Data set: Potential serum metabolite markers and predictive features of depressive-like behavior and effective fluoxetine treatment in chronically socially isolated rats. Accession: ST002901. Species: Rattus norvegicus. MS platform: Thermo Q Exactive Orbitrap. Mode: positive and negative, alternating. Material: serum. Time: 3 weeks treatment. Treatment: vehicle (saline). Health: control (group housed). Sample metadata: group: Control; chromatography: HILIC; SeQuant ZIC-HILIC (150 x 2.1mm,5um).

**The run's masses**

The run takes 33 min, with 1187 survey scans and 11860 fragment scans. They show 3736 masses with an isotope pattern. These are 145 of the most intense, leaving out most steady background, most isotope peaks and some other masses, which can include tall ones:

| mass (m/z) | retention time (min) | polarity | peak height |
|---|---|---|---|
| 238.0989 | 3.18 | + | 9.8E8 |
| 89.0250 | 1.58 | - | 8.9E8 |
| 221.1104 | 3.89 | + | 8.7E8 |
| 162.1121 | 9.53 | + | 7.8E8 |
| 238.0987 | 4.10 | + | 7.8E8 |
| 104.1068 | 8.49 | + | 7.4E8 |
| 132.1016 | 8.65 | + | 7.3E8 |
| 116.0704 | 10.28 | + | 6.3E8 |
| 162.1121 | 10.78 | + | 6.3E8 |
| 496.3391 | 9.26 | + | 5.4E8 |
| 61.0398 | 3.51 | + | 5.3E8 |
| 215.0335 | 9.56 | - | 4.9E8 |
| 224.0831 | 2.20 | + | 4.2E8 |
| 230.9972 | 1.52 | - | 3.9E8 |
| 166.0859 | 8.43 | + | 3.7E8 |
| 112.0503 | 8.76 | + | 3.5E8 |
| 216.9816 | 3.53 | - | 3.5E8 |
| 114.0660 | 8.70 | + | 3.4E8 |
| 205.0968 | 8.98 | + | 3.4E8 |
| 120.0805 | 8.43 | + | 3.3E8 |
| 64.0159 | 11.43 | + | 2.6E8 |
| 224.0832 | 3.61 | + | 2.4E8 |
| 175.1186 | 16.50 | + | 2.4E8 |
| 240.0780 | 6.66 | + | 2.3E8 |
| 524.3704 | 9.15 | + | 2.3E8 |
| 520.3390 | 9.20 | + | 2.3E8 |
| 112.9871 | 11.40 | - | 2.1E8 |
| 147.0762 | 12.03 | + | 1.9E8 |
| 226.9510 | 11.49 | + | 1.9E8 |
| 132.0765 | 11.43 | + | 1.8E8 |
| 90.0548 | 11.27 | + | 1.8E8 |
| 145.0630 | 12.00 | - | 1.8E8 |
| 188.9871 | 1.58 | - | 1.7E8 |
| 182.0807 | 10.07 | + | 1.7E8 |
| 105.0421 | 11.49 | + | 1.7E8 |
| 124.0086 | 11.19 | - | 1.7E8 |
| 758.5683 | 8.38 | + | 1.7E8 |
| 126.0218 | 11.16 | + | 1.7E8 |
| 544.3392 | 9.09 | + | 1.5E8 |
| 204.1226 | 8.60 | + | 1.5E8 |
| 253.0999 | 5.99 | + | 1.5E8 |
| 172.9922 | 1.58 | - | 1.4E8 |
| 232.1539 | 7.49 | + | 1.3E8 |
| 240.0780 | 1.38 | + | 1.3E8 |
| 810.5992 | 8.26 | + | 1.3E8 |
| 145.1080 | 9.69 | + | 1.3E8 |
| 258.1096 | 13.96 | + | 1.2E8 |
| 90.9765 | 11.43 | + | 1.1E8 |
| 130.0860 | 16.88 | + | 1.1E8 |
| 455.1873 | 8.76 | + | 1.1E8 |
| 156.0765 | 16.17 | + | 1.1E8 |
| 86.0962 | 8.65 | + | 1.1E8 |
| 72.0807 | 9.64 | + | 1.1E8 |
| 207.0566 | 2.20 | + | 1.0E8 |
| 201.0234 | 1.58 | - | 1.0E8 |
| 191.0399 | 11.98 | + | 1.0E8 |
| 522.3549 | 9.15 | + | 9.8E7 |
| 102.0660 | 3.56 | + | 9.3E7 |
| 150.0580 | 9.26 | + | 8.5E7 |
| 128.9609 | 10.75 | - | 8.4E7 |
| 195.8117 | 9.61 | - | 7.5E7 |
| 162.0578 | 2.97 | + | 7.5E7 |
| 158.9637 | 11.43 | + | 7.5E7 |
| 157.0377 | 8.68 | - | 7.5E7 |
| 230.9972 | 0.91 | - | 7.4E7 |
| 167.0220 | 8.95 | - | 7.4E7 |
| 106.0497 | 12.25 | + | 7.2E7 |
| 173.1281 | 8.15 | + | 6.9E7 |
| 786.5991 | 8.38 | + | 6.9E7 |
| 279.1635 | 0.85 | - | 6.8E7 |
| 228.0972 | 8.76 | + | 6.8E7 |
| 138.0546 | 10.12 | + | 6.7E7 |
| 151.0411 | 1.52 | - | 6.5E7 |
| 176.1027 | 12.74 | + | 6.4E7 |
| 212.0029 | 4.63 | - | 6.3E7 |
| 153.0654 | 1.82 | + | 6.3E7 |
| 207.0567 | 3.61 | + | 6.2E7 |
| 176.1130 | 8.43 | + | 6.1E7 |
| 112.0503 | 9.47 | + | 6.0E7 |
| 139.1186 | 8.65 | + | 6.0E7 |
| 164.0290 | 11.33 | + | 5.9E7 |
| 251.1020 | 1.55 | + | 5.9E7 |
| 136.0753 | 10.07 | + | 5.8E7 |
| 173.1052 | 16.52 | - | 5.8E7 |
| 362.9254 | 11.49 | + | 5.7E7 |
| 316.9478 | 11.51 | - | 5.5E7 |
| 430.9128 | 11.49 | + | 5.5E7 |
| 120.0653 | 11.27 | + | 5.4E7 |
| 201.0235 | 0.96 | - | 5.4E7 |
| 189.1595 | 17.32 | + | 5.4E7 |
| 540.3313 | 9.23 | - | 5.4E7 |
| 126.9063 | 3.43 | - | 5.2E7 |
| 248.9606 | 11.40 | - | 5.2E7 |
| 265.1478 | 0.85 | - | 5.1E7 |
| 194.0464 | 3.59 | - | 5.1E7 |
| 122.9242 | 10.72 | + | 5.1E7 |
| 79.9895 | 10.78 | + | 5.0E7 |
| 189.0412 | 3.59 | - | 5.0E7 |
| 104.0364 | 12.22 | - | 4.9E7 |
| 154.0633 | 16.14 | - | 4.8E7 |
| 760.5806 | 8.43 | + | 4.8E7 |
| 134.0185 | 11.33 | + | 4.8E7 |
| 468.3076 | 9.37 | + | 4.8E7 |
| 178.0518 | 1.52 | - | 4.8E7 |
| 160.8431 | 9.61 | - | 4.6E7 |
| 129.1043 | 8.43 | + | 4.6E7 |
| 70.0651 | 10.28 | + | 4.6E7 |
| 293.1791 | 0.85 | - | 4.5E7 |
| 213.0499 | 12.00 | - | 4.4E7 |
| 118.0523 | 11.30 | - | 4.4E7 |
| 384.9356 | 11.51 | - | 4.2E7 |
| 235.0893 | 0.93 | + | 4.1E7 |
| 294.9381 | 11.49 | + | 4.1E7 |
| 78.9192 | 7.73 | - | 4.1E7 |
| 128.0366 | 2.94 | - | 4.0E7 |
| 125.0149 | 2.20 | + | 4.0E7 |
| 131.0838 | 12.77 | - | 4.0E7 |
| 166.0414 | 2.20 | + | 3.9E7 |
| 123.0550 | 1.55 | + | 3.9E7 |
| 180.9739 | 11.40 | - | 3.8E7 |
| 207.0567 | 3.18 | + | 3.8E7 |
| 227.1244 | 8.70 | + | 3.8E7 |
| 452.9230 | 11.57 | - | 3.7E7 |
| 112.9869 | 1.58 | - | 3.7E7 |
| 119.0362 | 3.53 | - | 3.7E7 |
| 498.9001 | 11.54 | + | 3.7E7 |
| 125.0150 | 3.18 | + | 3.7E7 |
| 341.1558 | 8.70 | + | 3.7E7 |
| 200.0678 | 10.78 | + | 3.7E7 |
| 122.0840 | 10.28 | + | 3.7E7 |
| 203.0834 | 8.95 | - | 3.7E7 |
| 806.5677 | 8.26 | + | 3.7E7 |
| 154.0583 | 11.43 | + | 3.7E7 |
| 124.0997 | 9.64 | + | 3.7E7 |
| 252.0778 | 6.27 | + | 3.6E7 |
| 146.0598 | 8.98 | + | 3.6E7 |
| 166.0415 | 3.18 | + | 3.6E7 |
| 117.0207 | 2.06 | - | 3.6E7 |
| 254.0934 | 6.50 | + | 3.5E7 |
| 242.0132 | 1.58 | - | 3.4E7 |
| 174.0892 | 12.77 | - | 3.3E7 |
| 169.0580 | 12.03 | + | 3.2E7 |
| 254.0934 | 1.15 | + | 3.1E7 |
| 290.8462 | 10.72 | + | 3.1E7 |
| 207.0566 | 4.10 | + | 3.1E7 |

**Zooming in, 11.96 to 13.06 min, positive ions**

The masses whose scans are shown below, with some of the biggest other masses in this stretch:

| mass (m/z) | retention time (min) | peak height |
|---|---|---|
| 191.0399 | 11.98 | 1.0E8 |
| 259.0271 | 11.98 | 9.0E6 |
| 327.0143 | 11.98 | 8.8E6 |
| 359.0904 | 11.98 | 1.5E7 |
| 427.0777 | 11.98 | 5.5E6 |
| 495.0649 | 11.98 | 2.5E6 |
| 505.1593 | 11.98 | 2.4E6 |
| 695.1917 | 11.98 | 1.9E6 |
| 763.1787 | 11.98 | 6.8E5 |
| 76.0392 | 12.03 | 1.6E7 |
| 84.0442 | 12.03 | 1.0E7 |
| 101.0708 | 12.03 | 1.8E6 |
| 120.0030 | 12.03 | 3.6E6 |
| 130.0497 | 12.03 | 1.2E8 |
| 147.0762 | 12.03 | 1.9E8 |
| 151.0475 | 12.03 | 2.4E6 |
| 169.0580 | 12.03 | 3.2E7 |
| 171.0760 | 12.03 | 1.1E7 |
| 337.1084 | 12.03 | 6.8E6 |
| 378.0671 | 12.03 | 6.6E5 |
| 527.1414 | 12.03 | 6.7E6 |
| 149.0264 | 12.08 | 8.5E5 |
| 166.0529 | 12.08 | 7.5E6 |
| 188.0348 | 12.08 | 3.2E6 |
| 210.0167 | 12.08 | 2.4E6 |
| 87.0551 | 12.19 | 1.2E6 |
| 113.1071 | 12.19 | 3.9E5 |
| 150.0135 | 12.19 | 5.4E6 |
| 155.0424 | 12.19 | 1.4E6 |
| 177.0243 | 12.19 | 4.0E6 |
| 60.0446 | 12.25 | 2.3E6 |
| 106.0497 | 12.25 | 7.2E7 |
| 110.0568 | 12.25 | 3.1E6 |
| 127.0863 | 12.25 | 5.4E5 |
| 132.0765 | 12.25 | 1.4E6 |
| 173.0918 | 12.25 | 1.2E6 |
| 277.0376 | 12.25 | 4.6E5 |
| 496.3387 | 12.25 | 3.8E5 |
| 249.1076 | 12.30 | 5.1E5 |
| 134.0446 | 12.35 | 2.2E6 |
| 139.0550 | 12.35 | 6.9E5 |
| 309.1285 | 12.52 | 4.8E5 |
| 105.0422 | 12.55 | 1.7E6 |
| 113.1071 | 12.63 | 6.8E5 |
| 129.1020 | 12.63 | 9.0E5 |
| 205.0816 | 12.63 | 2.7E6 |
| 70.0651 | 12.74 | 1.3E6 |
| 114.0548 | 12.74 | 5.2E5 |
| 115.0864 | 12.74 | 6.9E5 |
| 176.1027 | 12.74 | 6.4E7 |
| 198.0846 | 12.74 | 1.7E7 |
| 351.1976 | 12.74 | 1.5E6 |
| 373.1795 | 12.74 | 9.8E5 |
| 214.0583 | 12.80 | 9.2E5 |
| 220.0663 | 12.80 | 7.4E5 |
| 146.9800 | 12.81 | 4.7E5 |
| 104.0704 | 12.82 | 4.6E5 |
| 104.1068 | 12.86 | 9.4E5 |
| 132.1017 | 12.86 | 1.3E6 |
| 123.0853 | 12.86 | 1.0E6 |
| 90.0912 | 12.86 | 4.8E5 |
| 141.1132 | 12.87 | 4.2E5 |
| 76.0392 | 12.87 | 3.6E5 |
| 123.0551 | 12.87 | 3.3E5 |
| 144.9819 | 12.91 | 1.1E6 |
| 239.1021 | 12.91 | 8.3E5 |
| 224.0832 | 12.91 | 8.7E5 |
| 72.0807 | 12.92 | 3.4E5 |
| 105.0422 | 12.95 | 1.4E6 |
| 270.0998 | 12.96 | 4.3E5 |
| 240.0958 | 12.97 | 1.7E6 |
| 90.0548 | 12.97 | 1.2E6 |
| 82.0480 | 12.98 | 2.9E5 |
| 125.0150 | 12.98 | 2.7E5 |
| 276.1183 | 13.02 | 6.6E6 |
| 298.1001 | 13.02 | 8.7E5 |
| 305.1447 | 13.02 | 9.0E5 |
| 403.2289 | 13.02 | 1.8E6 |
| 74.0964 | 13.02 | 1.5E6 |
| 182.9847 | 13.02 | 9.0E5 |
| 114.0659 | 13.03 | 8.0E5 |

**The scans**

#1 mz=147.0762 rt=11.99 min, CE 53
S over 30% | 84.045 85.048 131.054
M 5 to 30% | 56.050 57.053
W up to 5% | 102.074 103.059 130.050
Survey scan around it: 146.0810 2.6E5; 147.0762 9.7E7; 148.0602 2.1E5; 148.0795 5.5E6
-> The ion is C5H11N2O3+. Some main peaks are unassigned, so the spectrum may be mixed.

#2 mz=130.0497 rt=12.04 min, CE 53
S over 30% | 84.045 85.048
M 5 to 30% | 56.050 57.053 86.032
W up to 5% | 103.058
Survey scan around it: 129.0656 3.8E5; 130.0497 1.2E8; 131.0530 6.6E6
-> Appears at about the same time as scan 1, and the two masses fit one molecule, C5H10N2O3, as [M+H]+ there and [M+H-NH3]+ here. So this ion is probably C5H8NO3+.

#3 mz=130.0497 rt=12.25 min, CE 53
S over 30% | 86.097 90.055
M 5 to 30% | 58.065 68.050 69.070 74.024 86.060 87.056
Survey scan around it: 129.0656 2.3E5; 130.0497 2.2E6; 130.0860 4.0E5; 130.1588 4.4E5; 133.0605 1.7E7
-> This mass peaks at the same time as that of scan 1, and the two masses fit one molecule, C5H10N2O3, as [M+H]+ there and [M+H-NH3]+ here. The ion is then C5H8NO3+.
Peak assignments: 58.065: C3H8N+ (C2O3 lost) | 68.050: C4H6N+ (CH2O3 lost) | 74.024: C2H4NO2+ (C3H4O lost) | 86.060: C4H8NO+ (CO2 lost)

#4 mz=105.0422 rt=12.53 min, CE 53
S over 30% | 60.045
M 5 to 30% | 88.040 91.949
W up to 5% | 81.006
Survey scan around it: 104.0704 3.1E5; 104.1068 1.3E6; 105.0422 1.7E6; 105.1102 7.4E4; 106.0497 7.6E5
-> Best ion formula, uncertain: C4H6N2Na+. This ion alone may not settle the call. Some main peaks are unassigned, so the spectrum may be mixed.

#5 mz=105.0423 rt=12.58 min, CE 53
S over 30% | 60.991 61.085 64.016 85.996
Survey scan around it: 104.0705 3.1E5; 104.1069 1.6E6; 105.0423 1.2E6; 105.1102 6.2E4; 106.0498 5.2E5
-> Best ion formula, uncertain: C4H6N2Na+.

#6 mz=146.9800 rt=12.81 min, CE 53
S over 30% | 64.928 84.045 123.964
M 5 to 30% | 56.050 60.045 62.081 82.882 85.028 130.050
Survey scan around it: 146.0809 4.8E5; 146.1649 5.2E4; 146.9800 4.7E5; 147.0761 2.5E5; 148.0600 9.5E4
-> No annotation.

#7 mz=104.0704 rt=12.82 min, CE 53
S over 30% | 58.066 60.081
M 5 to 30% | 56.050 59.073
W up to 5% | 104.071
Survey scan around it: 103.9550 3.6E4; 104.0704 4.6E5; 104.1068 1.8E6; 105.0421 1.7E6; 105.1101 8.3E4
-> Likely formula C4H9NO2 ([M+H]+, ion C4H10NO2+). Estimated probability 0.74. The spectrum may be mixed.
Peak assignments: 56.050: C3H6N+ (CH4O2 lost) | 58.066: C3H8N+ (CH2O2 lost) | 60.081: C3H10N+ (CO2 lost) | 104.071: C4H10NO2+ (precursor)

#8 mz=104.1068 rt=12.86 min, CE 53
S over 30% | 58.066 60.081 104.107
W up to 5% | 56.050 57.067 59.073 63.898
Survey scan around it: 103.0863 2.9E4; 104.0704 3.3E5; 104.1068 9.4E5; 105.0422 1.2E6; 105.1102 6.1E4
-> Tentatively Choline, C[N+](C)(C)CCO (C5H14NO, [M]+). Estimated probability 0.59.
Peak assignments: 56.050: C3H6N+ | 58.066: C3H8N+ (C2H6O lost) | 60.081: C3H10N+ (C2H4O lost) | 104.107: C5H14NO+ (precursor)
Structure candidates for C5H14NO [M]+, most likely first: Choline, C[N+](C)(C)CCO (0.59) | something else (0.41)

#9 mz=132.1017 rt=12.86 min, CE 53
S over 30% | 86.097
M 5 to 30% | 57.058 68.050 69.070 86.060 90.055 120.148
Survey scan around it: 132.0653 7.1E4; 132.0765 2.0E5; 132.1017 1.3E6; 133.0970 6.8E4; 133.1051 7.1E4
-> Tentatively Leucine, CC(C)CC(N)C(=O)O or a related isomer (C6H13NO2, [M+H]+). Estimated probability 0.54.
Peak assignments: 68.050: C4H6N+ | 69.070: C5H9+ (CH5NO2 lost) | 86.060: C4H8NO+ (C2H6O lost) | 86.097: C5H12N+ (CH2O2 lost) | 90.055: C3H8NO2+ (C3H6 lost)

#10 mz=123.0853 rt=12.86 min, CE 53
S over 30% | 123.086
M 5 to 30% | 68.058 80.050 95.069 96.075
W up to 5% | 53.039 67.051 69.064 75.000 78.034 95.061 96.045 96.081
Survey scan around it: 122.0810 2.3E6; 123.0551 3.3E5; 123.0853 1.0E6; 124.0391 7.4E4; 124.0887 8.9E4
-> Mass differences fit HCN to 96.075.

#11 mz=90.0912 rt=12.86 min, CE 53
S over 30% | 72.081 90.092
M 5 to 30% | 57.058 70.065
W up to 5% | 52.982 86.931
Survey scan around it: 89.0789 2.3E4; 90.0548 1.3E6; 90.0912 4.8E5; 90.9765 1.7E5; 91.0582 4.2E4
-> Tentatively Dimethylethanolamine, CN(C)CCO (C4H11NO, [M+H]+). Estimated probability 0.58. Likely class: Organonitrogen compounds. The spectrum may be mixed.
Peak assignments: 72.081: C4H10N+ (H2O lost) | 90.092: C4H12NO+ (precursor)
Structure candidates for C4H11NO [M+H]+, most likely first: Dimethylethanolamine, CN(C)CCO (0.58) | something else (0.42)

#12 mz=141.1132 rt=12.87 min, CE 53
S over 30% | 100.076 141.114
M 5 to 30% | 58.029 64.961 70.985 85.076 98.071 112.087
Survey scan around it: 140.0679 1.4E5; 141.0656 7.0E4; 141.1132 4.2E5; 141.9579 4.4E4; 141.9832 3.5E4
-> The ion is C6H13N4+. Some main peaks are unassigned, so the spectrum may be mixed.

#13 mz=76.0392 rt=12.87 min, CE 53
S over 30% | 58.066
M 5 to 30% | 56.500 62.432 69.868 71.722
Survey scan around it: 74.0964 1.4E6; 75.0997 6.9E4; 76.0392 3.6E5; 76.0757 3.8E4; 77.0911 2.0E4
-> The ion is C2H6NO2+. A better scan would help confirm this. Some main peaks are unassigned, so the spectrum may be mixed.

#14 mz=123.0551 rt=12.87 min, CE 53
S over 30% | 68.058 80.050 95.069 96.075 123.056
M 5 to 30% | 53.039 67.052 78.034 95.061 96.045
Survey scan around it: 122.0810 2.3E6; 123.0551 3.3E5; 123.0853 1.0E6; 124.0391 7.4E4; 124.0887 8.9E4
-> The ion is C6H7N2O+. The spectrum may be mixed.

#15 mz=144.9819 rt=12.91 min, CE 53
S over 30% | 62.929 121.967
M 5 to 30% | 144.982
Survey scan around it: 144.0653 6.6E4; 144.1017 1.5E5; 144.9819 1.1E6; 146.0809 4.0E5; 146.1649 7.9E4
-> Reads as inorganic or metal-containing ion. Estimated probability 0.80.

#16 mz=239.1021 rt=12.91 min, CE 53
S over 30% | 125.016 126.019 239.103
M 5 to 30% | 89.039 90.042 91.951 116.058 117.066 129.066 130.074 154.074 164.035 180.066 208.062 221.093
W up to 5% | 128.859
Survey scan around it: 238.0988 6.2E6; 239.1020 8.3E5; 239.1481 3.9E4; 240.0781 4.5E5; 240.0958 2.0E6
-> The ion is C13H17ClNO+. The selected precursor is its M+1 isotope peak.

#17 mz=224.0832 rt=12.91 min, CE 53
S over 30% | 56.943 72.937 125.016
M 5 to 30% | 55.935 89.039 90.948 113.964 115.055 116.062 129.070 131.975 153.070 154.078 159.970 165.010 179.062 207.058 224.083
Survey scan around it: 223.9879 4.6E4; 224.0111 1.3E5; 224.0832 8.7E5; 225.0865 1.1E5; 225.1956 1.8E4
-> The ion is C12H15ClNO+. Some main peaks are unassigned, so the spectrum may be mixed.

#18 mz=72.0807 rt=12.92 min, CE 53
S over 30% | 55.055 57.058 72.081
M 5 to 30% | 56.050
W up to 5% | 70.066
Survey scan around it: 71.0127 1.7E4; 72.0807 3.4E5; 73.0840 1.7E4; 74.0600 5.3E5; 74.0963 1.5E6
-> The ion is C4H10N+. Estimated probability 1.00.
Peak assignments: 55.055: C4H7+ (NH3 lost) | 56.050: C3H6N+ (CH4 lost) | 72.081: C4H10N+ (precursor)

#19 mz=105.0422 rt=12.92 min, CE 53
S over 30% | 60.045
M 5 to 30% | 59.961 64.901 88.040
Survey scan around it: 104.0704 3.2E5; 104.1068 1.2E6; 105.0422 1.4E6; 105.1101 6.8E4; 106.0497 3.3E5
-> The ion is C4H6N2Na+. This ion alone may not settle the call. Some main peaks are unassigned, so the spectrum may be mixed.

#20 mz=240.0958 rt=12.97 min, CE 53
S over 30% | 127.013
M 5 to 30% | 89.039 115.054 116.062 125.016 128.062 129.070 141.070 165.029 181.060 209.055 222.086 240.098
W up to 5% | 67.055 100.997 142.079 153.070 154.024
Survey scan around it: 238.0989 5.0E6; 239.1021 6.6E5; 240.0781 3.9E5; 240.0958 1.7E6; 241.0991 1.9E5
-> The ion is C13H17ClNO+. The selected precursor is its M+2 isotope peak.

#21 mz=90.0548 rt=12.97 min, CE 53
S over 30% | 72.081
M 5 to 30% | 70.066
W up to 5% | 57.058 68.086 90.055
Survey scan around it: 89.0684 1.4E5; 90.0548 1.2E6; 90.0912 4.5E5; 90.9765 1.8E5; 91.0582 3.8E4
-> Best ion formula, uncertain: C3H8NO2+. Some main peaks are unassigned, so the spectrum may be mixed.

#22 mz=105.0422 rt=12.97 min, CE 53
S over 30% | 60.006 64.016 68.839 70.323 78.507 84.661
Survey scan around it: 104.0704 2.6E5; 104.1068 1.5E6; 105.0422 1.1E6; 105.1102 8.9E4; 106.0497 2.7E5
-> The ion is C4H6N2Na+. This ion alone may not settle the call.

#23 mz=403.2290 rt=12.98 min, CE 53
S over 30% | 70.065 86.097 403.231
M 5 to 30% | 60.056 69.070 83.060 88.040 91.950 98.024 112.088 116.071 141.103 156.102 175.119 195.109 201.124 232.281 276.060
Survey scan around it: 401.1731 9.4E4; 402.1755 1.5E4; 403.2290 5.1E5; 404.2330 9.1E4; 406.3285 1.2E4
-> Tentatively Asp-Ile-Arg, CCC(C)C(NC(=O)C(N)CC(=O)O)C(=O)NC(CCCN=C(N)N)C(=O)O or a related isomer (C16H30N6O6, [M+H]+). Estimated probability 0.53.
Peak assignments: 69.070: C5H9+ | 70.065: C4H8N+ | 83.060: C4H7N2+ | 86.097: C5H12N+ | 88.040: C3H6NO2+ | 98.024: C4H4NO2+ | 112.088: C5H10N3+ | 116.071: C5H10NO2+ | 141.103: C7H13N2O+ | 156.102: C8H14NO2+ | 175.119: C6H15N4O2+ | 195.109: C5H15N4O4+ | 201.124: C9H17N2O3+ | 403.231: C16H31N6O6+ (precursor)

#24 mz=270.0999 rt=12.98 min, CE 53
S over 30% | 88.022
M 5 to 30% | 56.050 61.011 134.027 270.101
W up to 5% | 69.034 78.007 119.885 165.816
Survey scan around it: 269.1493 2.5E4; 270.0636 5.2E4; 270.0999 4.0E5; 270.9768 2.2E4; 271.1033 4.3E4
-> Likely formula C9H19NO6S ([M+H]+, ion C9H20NO6S+). Estimated probability 0.84.
Peak assignments: 56.050: C3H6N+ | 61.011: C2H5S+ | 69.034: C4H5O+ | 88.022: C3H6NS+ | 134.027: C4H8NO2S+ | 270.101: C9H20NO6S+ (precursor)
Structure candidates for C9H19NO6S [M+H]+, most likely first: NC(CCSCC(O)C(O)C(O)CO)C(=O)O (in silico) (0.18) | something else (0.82)

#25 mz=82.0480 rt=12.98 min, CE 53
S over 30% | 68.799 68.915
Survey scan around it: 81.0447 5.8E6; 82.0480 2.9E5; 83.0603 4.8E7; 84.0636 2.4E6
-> Best ion formula, uncertain: C4H5N2+. The selected precursor is its M+1 isotope peak.

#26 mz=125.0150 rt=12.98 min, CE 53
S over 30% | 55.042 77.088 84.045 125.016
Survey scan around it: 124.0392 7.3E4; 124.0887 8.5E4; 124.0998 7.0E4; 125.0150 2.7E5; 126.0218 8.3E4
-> Best ion formula, uncertain: C7H6Cl+. A better scan would help confirm this.

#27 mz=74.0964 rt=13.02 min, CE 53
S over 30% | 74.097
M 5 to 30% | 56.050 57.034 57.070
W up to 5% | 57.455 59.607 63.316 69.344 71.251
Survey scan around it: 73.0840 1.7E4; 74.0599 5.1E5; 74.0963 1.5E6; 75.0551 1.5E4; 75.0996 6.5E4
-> Best ion formula, uncertain: C4H12N+.

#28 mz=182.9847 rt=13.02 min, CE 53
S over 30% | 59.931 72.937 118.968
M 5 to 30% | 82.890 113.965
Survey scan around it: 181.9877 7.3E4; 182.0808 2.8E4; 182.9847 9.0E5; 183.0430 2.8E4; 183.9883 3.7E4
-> Reads as inorganic or metal-containing ion. Estimated probability 0.65.

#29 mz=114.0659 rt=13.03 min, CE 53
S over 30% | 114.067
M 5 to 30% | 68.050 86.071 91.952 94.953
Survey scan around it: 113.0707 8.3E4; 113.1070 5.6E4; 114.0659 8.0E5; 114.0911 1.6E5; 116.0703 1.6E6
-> Likely formula C4H7N3O ([M+H]+, ion C4H8N3O+).

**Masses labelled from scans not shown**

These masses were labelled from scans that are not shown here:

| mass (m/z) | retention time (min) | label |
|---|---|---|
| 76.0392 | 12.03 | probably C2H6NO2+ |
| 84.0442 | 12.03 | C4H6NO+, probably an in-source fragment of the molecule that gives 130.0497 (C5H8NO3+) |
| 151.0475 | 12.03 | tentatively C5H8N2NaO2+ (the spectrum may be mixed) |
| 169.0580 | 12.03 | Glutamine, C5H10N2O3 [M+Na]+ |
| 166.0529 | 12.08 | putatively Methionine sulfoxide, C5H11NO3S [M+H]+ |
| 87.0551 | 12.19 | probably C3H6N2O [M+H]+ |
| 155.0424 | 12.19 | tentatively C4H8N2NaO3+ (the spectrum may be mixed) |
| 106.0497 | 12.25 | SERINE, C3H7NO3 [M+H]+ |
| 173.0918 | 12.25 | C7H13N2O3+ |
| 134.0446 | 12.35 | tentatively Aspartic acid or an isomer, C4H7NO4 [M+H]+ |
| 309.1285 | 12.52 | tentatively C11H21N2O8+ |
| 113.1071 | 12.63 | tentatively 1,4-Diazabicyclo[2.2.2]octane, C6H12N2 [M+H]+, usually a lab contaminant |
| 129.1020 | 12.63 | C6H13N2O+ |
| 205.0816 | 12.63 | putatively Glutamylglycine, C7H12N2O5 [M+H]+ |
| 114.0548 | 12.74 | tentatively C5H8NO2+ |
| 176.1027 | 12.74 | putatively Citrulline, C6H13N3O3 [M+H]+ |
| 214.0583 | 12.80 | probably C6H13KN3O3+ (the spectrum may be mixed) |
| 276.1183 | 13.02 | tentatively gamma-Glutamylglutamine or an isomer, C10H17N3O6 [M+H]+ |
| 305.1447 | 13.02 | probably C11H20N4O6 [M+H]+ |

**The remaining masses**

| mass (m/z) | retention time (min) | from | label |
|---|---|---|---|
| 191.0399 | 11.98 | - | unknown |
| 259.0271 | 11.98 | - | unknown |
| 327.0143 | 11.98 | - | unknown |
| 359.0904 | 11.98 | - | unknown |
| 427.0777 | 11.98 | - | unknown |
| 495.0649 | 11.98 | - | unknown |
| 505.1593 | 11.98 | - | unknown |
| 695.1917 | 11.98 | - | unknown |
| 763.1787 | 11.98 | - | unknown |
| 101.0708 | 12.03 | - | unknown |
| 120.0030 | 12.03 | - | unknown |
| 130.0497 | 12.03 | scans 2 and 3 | probably C5H8NO3+ (the spectrum may be mixed) |
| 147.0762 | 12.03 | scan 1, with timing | probably [M+H]+ of the molecule that gives 169.0580 (Glutamine) |
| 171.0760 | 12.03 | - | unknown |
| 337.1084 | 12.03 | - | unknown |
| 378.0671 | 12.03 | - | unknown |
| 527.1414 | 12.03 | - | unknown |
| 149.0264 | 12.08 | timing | probably [M+H-NH3]+ of the molecule that gives 166.0529 (putatively Methionine sulfoxide) |
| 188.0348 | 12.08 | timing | probably [M+Na]+ of the molecule that gives 166.0529 (putatively Methionine sulfoxide) |
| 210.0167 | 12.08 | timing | probably [M+2Na-H]+ of the molecule that gives 166.0529 (putatively Methionine sulfoxide) |
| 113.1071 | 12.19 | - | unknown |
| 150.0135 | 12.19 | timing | probably [M+2Na-H]+ of the molecule that gives 106.0497 (SERINE) |
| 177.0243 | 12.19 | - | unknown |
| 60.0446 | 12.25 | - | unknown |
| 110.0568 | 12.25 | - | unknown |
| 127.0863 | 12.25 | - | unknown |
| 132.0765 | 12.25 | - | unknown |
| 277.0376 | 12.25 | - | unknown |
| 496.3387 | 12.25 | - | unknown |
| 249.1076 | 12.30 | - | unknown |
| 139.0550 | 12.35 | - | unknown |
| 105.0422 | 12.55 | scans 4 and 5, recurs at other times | tentatively C4H6N2Na+ (the spectrum may be mixed) (perhaps background, or a peak's tail) |
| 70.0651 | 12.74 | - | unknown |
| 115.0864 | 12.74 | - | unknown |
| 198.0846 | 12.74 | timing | probably [M+Na]+ of the molecule that gives 176.1027 (putatively Citrulline) |
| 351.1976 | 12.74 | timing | probably [2M+H]+ of the molecule that gives 176.1027 (putatively Citrulline) |
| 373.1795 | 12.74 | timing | probably [2M+Na]+ of the molecule that gives 176.1027 (putatively Citrulline) |
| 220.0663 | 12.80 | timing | probably [M+2Na-H]+ of the molecule that gives 214.0583 (C6H13N3O3) |
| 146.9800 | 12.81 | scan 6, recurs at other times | unknown (perhaps background, or a peak's tail) |
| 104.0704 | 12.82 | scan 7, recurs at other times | probably C4H9NO2 [M+H]+ (the spectrum may be mixed) (perhaps background, or a peak's tail) |
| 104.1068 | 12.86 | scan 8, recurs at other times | tentatively Choline, C5H14NO [M]+ (perhaps background, or a peak's tail) |
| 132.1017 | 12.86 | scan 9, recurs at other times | tentatively Leucine or an isomer, C6H13NO2 [M+H]+ (perhaps background, or a peak's tail) |
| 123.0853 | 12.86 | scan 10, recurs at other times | unknown (perhaps background, or a peak's tail) |
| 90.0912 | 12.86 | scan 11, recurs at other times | tentatively Dimethylethanolamine, C4H11NO [M+H]+ (the spectrum may be mixed) (perhaps background, or a peak's tail) |
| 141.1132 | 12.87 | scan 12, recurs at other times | probably C6H13N4+ (the spectrum may be mixed) (perhaps background, or a peak's tail) |
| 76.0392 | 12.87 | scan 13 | probably C2H6NO2+ (the spectrum may be mixed) |
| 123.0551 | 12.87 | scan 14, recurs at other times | probably C6H7N2O+ (the spectrum may be mixed) (perhaps background, or a peak's tail) |
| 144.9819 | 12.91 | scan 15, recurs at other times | probably an inorganic or metal-containing ion (perhaps background, or a peak's tail) |
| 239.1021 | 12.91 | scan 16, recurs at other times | perhaps an isotope peak of C13H17ClNO+ (perhaps background, or a peak's tail) |
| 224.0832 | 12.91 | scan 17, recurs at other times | probably C12H15ClNO+ (the spectrum may be mixed) (perhaps background, or a peak's tail) |
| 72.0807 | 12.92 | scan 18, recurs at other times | C4H10N+ (perhaps background, or a peak's tail) |
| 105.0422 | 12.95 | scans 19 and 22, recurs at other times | probably C4H6N2Na+ (the spectrum may be mixed) (perhaps background, or a peak's tail) |
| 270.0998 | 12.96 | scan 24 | probably C9H19NO6S [M+H]+ |
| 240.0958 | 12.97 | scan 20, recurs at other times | perhaps an isotope peak of C13H17ClNO+ (perhaps background, or a peak's tail) |
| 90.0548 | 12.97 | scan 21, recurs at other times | tentatively C3H8NO2+ (the spectrum may be mixed) (perhaps background, or a peak's tail) |
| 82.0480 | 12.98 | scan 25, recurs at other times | perhaps an isotope peak of C4H5N2+ (perhaps background, or a peak's tail) |
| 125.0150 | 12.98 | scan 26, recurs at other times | tentatively C7H6Cl+ (perhaps background, or a peak's tail) |
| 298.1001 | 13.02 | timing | probably [M+Na]+ of the molecule that gives 276.1183 (tentatively gamma-Glutamylglutamine or an isomer) |
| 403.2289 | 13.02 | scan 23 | tentatively Asp-Ile-Arg or an isomer, C16H30N6O6 [M+H]+ |
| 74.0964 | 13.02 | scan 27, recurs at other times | tentatively C4H12N+ (perhaps background, or a peak's tail) |
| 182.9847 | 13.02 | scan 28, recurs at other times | probably an inorganic or metal-containing ion (perhaps background, or a peak's tail) |
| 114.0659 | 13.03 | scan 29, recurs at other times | probably C4H7N3O [M+H]+ (perhaps background, or a peak's tail) |

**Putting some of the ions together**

- At 12.03 min, 2 masses probably come from one molecule, Glutamine (C5H10N2O3): 169.0580 [M+Na]+ and 147.0762 [M+H]+.
- At 12.08 min, 4 masses probably come from one molecule, putatively Methionine sulfoxide (C5H11NO3S): 166.0529 [M+H]+, 188.0348 [M+Na]+, 210.0167 [M+2Na-H]+ and 149.0264 [M+H-NH3]+.
- At 12.25 min, 2 masses probably come from one molecule, SERINE (C3H7NO3): 106.0497 [M+H]+ and 150.0135 [M+2Na-H]+.
- At 12.74 min, 4 masses probably come from one molecule, putatively Citrulline (C6H13N3O3): 176.1027 [M+H]+, 198.0846 [M+Na]+, 351.1976 [2M+H]+ and 373.1795 [2M+Na]+.
- At 12.80 min, 2 masses probably come from one molecule, C6H13N3O3: 214.0583 [M+K]+ and 220.0663 [M+2Na-H]+.
- At 13.02 min, 2 masses probably come from one molecule, tentatively gamma-Glutamylglutamine or an isomer (C10H17N3O6): 276.1183 [M+H]+ and 298.1001 [M+Na]+.